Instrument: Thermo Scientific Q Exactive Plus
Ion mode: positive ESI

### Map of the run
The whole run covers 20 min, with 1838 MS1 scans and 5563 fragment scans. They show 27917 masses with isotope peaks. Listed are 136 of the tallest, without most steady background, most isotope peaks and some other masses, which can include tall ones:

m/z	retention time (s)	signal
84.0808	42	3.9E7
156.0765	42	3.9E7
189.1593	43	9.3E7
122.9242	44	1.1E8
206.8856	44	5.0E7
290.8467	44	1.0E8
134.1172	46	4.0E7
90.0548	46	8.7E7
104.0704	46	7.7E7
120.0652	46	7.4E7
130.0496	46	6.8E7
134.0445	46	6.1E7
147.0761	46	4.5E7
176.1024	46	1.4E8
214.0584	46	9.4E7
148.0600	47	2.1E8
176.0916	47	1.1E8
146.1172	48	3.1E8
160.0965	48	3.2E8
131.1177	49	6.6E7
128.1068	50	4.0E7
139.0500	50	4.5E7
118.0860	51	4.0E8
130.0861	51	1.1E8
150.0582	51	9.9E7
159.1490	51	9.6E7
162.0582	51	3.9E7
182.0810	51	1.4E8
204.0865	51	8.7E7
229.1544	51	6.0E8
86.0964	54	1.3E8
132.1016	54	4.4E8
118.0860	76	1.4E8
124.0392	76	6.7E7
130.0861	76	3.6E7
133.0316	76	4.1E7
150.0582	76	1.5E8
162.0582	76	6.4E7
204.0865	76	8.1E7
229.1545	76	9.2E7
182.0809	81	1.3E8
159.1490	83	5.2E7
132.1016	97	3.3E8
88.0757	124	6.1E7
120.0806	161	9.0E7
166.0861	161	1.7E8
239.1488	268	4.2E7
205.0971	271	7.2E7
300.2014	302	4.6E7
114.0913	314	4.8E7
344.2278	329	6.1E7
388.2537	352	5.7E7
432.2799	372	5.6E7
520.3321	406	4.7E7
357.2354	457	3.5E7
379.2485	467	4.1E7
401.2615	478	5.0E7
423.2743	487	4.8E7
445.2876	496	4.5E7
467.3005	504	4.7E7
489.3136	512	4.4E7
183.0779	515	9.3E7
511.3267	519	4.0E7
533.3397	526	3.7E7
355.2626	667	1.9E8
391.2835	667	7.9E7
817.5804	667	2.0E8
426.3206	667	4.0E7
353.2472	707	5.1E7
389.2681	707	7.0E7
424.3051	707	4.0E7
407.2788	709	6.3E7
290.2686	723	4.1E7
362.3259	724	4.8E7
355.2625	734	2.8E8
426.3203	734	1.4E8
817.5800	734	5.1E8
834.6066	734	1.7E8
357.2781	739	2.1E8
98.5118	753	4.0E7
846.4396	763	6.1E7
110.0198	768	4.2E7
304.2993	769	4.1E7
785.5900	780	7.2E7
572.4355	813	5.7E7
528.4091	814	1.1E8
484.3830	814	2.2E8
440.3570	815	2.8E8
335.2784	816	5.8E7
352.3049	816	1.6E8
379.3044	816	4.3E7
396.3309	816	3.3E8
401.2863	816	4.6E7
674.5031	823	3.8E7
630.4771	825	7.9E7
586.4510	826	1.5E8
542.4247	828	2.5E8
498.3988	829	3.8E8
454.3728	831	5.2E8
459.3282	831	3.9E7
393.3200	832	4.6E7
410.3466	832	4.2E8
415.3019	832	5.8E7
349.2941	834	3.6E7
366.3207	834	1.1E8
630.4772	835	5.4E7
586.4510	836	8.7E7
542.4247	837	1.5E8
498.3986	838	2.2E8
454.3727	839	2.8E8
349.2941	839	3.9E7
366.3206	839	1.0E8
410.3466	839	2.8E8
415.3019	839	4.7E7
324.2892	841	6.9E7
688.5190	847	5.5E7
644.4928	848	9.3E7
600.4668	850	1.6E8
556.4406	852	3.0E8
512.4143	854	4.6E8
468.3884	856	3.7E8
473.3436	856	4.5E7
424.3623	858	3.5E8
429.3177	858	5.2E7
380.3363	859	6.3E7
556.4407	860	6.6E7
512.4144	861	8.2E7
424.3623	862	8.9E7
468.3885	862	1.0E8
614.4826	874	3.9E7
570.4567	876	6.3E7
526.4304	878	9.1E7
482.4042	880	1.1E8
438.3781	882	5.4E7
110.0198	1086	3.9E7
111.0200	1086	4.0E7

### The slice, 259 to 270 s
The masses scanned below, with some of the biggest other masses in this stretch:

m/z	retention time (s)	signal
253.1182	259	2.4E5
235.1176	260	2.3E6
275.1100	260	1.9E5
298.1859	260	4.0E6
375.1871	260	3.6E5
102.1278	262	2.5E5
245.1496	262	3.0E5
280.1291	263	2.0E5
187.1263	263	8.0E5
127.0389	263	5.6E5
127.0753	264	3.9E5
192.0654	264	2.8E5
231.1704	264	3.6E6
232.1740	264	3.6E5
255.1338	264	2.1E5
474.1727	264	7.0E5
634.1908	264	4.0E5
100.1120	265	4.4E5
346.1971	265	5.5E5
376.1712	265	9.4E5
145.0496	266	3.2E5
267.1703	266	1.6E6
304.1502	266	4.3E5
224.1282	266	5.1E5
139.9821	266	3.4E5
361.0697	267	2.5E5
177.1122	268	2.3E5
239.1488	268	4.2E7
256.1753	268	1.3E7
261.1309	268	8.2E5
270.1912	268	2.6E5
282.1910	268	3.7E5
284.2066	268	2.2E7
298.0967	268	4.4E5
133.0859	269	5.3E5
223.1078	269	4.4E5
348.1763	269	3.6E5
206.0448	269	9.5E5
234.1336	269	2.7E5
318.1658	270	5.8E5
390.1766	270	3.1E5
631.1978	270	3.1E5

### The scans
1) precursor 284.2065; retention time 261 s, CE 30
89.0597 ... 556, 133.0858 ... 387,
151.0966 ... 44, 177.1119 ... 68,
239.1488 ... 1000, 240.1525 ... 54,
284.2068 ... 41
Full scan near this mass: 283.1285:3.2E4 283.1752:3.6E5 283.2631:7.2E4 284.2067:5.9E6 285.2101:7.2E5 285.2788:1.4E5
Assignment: Tentatively 3,6,9,12,15-Pentaoxaheptadecan-1-ol, CCOCCOCCOCCOCCOCCO (C12H26O6, [M+NH4]+). Confidence 0.55. Likely class: Organooxygen compounds.
Chance of each structure for C12H26O6 [M+NH4]+:
  3,6,9,12,15-Pentaoxaheptadecan-1-ol, CCOCCOCCOCCOCCOCCO: 0.55
  none of these: 0.45

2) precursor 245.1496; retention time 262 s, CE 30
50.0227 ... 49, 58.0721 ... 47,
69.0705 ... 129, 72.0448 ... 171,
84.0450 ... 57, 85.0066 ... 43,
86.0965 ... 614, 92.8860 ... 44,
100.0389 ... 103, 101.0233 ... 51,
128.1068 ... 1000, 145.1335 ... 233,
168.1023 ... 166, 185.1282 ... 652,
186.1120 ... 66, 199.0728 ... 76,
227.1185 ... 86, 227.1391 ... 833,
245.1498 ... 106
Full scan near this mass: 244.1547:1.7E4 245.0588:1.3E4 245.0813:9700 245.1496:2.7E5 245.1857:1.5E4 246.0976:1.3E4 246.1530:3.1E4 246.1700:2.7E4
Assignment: Ion C11H21N2O4+, likely [M+H]+ of C11H20N2O4; structure open. Confidence 0.98.
Chance of each structure for C11H20N2O4 [M+H]+:
  CC(=O)NCCCCCNC(=O)CCC(=O)O (in silico): 0.22
  none of these: 0.78

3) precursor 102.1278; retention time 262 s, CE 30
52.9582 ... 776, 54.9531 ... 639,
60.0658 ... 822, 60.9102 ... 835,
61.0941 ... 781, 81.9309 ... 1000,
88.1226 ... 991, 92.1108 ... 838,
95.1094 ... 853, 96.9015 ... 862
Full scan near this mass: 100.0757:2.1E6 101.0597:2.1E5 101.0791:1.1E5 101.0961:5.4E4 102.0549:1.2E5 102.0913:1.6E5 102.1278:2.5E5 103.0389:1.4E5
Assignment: Tentative composition C6H16N+. Some main peaks are unassigned, so the spectrum may be mixed. The spectrum may be mixed.

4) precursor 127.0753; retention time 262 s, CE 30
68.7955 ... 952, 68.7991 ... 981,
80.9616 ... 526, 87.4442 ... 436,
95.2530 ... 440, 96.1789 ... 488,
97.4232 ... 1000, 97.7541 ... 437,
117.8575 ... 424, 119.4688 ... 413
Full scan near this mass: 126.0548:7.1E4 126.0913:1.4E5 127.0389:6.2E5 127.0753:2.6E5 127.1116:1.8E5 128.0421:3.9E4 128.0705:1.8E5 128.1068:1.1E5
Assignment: Ion formula C7H11O2+; adduct and structure open. A better scan would help confirm this. Some main peaks are unassigned, so the spectrum may be mixed. The spectrum may be mixed.

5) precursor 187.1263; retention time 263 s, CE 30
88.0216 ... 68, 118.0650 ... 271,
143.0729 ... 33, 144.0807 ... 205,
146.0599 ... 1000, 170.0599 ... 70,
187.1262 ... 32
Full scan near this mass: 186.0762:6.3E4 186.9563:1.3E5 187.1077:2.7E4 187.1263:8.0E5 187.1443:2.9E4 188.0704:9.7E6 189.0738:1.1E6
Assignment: Tentative composition C9H19N2S+. The call may need more than this one scan. Some main peaks are unassigned, so the spectrum may be mixed.

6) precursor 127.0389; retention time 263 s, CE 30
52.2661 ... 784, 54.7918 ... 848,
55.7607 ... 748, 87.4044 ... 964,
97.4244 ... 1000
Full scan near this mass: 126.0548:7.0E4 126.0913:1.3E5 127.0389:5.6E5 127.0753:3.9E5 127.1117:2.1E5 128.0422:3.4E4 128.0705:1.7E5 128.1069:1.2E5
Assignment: Tentative composition C6H7O3+. Another ion of the same compound would help confirm this. Some main peaks are unassigned, so the spectrum may be mixed. The spectrum may be mixed.

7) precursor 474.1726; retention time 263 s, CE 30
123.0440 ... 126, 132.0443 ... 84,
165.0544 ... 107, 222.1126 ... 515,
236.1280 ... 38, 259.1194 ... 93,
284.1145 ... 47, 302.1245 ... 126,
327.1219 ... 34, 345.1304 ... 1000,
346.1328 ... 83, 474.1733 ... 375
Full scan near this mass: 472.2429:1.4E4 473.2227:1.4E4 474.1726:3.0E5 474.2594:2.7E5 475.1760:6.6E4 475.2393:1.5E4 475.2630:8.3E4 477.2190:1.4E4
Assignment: Tentatively Folinic acid, Nc1nc(=O)c2c([nH]1)NCC(CNc1ccc(C(=O)NC(CCC(=O)O)C(=O)O)cc1)N2C=O (C20H23N7O7, [M+H]+). Confidence 0.54.
Chance of each structure for C20H23N7O7 [M+H]+:
  Folinic acid, Nc1nc(=O)c2c([nH]1)NCC(CNc1ccc(C(=O)NC(CCC(=O)O)C(=O)O)cc1)N2C=O: 0.54
  CN1C(=O)c2nc(N)nc(=O)n2CC1CNc1ccc(C(=O)NC(CCC(=O)O)C(=O)O)cc1: 0.15
  10-Formyltetrahydrofolate, Nc1nc2c(c(=O)[nH]1)NC(CN(C=O)c1ccc(C(=O)NC(CCC(=O)O)C(=O)O)cc1)CN2: 0.05
  Nc1nc(O)c2c(n1)NC(CNc1ccc(C(=O)NC(CCC(=O)O)C(=O)O)cc1)CN2C=O: 0.05
  none of these: 0.21

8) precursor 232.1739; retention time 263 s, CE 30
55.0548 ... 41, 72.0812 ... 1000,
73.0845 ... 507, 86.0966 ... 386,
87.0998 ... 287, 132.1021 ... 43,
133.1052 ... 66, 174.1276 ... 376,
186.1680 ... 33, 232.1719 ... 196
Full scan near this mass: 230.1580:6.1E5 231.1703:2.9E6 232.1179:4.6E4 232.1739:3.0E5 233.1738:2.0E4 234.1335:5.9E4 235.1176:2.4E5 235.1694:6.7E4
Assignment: Ion C11H23N2O3+, likely [M+H]+ of C11H22N2O3; structure open. Confidence 0.93. Likely class: Carboxylic acids and derivatives. What was isolated is the M+1 isotope of that ion.

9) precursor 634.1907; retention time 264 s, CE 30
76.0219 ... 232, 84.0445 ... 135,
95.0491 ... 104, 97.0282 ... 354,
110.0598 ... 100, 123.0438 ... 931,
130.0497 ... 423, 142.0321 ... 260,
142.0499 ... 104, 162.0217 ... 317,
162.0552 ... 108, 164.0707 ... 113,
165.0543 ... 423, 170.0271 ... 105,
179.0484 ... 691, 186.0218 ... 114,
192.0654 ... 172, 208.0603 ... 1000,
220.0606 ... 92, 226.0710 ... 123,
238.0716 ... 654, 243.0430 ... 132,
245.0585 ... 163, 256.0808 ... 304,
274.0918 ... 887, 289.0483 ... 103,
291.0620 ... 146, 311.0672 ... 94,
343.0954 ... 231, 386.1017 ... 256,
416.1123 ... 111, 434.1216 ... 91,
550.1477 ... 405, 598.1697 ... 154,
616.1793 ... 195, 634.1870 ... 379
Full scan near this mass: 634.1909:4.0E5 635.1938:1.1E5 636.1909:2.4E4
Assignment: Tentative composition C25H36N3O14S+. Confidence 0.53.

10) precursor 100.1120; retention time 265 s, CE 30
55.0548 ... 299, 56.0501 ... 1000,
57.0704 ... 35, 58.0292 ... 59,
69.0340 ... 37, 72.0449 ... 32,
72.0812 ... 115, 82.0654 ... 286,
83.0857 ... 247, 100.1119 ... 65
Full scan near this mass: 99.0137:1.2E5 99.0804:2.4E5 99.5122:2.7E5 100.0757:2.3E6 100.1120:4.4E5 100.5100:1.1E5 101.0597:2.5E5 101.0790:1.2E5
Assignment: Ion C6H14N+, likely [M+H]+ of C6H13N; structure open. Confidence 0.98.
Chance of each structure for C6H13N [M+H]+:
  Cyclohexylamine, NC1CCCCC1: 0.44
  none of these: 0.56

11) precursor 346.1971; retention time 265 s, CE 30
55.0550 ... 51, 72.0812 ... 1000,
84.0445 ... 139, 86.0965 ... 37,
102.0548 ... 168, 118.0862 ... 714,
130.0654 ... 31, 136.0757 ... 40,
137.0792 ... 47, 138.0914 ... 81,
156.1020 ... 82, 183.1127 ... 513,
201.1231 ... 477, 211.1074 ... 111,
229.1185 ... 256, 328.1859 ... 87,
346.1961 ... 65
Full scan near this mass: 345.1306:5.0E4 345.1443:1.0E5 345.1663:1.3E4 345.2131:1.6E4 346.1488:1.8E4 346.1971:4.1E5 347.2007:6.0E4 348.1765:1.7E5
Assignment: Ion C15H28N3O6+, likely [M+H]+ of C15H27N3O6; structure open. Confidence 0.97. Likely class: Polypeptides.
Chance of each structure for C15H27N3O6 [M+H]+:
  Glu-Val-Val, CC(C)C(NC(=O)C(NC(=O)C(N)CCC(=O)O)C(C)C)C(=O)O: 0.49
  Val-Glu-Val, CC(C)C(N)C(=O)NC(CCC(=O)O)C(=O)NC(C(=O)O)C(C)C: 0.06
  none of these: 0.45

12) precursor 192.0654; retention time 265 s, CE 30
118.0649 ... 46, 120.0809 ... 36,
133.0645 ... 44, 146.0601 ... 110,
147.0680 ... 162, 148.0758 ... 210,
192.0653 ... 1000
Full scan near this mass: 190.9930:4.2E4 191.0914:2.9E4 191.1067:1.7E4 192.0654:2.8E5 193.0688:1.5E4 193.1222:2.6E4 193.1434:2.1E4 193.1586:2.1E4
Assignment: Elutes with scan 9, which has this ion among its fragments, so it may be a piece broken off in the ion source. From this scan alone: Ion formula C10H10NO3+; adduct and structure open. Confidence 1.00.

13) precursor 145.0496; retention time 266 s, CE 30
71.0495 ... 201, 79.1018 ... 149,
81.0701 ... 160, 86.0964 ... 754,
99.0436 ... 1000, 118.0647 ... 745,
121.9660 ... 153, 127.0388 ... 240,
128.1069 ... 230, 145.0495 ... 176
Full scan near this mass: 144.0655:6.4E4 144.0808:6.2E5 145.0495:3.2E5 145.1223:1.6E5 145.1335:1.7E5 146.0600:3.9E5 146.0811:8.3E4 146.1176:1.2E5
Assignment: Losses from the precursor: CH2O2 to 99.0436. Small ions: 127.0388 C6H7O3+, 71.0495 C4H7O+. The spectrum may be mixed.

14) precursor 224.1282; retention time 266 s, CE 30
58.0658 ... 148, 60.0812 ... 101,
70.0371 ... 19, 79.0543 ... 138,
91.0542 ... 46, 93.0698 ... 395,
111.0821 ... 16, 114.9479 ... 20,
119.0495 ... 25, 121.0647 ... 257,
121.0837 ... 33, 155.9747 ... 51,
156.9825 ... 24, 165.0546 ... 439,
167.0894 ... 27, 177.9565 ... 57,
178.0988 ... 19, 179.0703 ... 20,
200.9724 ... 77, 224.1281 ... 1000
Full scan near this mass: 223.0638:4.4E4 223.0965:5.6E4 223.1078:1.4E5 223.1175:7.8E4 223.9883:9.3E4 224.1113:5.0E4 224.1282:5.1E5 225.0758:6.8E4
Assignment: Ion formula C12H18NO3+; adduct and structure open. Confidence 1.00.

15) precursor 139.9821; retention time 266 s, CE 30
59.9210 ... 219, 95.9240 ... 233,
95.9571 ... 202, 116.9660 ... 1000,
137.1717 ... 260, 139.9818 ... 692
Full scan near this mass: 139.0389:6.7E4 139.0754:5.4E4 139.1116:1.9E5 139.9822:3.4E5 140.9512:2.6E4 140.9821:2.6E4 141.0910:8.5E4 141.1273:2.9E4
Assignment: Likely inorganic or metal-containing ion. Confidence 0.65.

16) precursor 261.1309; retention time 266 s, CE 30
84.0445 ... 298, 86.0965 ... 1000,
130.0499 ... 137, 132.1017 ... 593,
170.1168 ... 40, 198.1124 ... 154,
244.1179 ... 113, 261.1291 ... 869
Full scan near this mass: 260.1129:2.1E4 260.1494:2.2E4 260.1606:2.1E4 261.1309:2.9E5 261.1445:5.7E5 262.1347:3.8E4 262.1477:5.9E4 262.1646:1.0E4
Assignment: Small ions: 132.1017 C6H14NO2+, 86.0965 C5H12N+, 84.0445 C4H6NO+. Possible markers: 86.0965 (leucine or isoleucine immonium), 84.0445 (glutamate or glutamine fragment). The spectrum may be mixed.

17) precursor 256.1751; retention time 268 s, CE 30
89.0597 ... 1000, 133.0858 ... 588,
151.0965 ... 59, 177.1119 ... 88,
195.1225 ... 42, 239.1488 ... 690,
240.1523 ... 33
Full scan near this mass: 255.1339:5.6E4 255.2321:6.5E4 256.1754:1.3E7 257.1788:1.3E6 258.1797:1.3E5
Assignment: C10H22O6, seen as [M+NH4]+; assigned to pentaethylene glycol, OCCOCCOCCOCCOCCO. Confidence 0.91. Likely class: Organooxygen compounds.
Chance of each structure for C10H22O6 [M+NH4]+:
  pentaethylene glycol, OCCOCCOCCOCCOCCO: 0.91
  none of these: 0.09

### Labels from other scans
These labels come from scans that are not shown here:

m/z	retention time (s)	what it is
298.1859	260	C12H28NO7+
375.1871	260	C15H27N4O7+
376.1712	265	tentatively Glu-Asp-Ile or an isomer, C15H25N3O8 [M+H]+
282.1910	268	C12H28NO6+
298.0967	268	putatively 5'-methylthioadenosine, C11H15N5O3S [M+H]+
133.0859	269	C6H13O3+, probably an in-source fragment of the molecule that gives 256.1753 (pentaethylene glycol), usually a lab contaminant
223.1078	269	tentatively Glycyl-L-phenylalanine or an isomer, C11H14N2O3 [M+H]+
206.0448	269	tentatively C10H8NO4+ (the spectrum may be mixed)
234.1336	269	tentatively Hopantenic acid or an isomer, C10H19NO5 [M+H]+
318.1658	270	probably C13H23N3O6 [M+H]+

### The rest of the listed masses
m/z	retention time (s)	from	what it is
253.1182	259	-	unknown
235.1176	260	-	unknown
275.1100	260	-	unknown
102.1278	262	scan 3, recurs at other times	tentatively C6H16N+ (the spectrum may be mixed) (perhaps background, or a peak's tail)
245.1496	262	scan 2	probably C11H20N2O4 [M+H]+
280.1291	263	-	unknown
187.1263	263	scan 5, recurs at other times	tentatively C9H19N2S+ (the spectrum may be mixed) (perhaps background, or a peak's tail)
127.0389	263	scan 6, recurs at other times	tentatively C6H7O3+ (the spectrum may be mixed) (perhaps background, or a peak's tail)
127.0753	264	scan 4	probably C7H11O2+ (the spectrum may be mixed)
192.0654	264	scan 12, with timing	C10H10NO3+, probably an in-source fragment of the molecule that gives 634.1908 (tentatively C25H36N3O14S+)
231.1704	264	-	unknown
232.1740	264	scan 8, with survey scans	probably an isotope peak of 231.1704
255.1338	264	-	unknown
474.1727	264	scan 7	tentatively Folinic acid, C20H23N7O7 [M+H]+
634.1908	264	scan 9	tentatively C25H36N3O14S+
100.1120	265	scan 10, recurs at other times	probably C6H13N [M+H]+ (perhaps background, or a peak's tail)
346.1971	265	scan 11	probably C15H27N3O6 [M+H]+
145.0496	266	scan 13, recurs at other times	unknown (perhaps background, or a peak's tail)
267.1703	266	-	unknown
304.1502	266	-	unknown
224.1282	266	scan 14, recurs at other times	C12H18NO3+ (perhaps background, or a peak's tail)
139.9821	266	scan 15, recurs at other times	probably an inorganic or metal-containing ion (perhaps background, or a peak's tail)
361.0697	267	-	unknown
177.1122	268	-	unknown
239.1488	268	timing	probably [M+H]+ of the molecule that gives 256.1753 (pentaethylene glycol), usually a lab contaminant
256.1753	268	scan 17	pentaethylene glycol, C10H22O6 [M+NH4]+, usually a lab contaminant
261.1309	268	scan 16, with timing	probably [M+Na]+ of the molecule that gives 256.1753 (pentaethylene glycol), usually a lab contaminant
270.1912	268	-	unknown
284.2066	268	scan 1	tentatively 3,6,9,12,15-Pentaoxaheptadecan-1-ol, C12H26O6 [M+NH4]+, usually a lab contaminant
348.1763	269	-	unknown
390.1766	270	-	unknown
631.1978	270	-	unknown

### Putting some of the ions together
- At 268 s, 4 masses probably come from one molecule, pentaethylene glycol (C10H22O6), usually a lab contaminant: 256.1753 [M+NH4]+, 239.1488 [M+H]+, 261.1309 [M+Na]+ and 133.0859 fragment.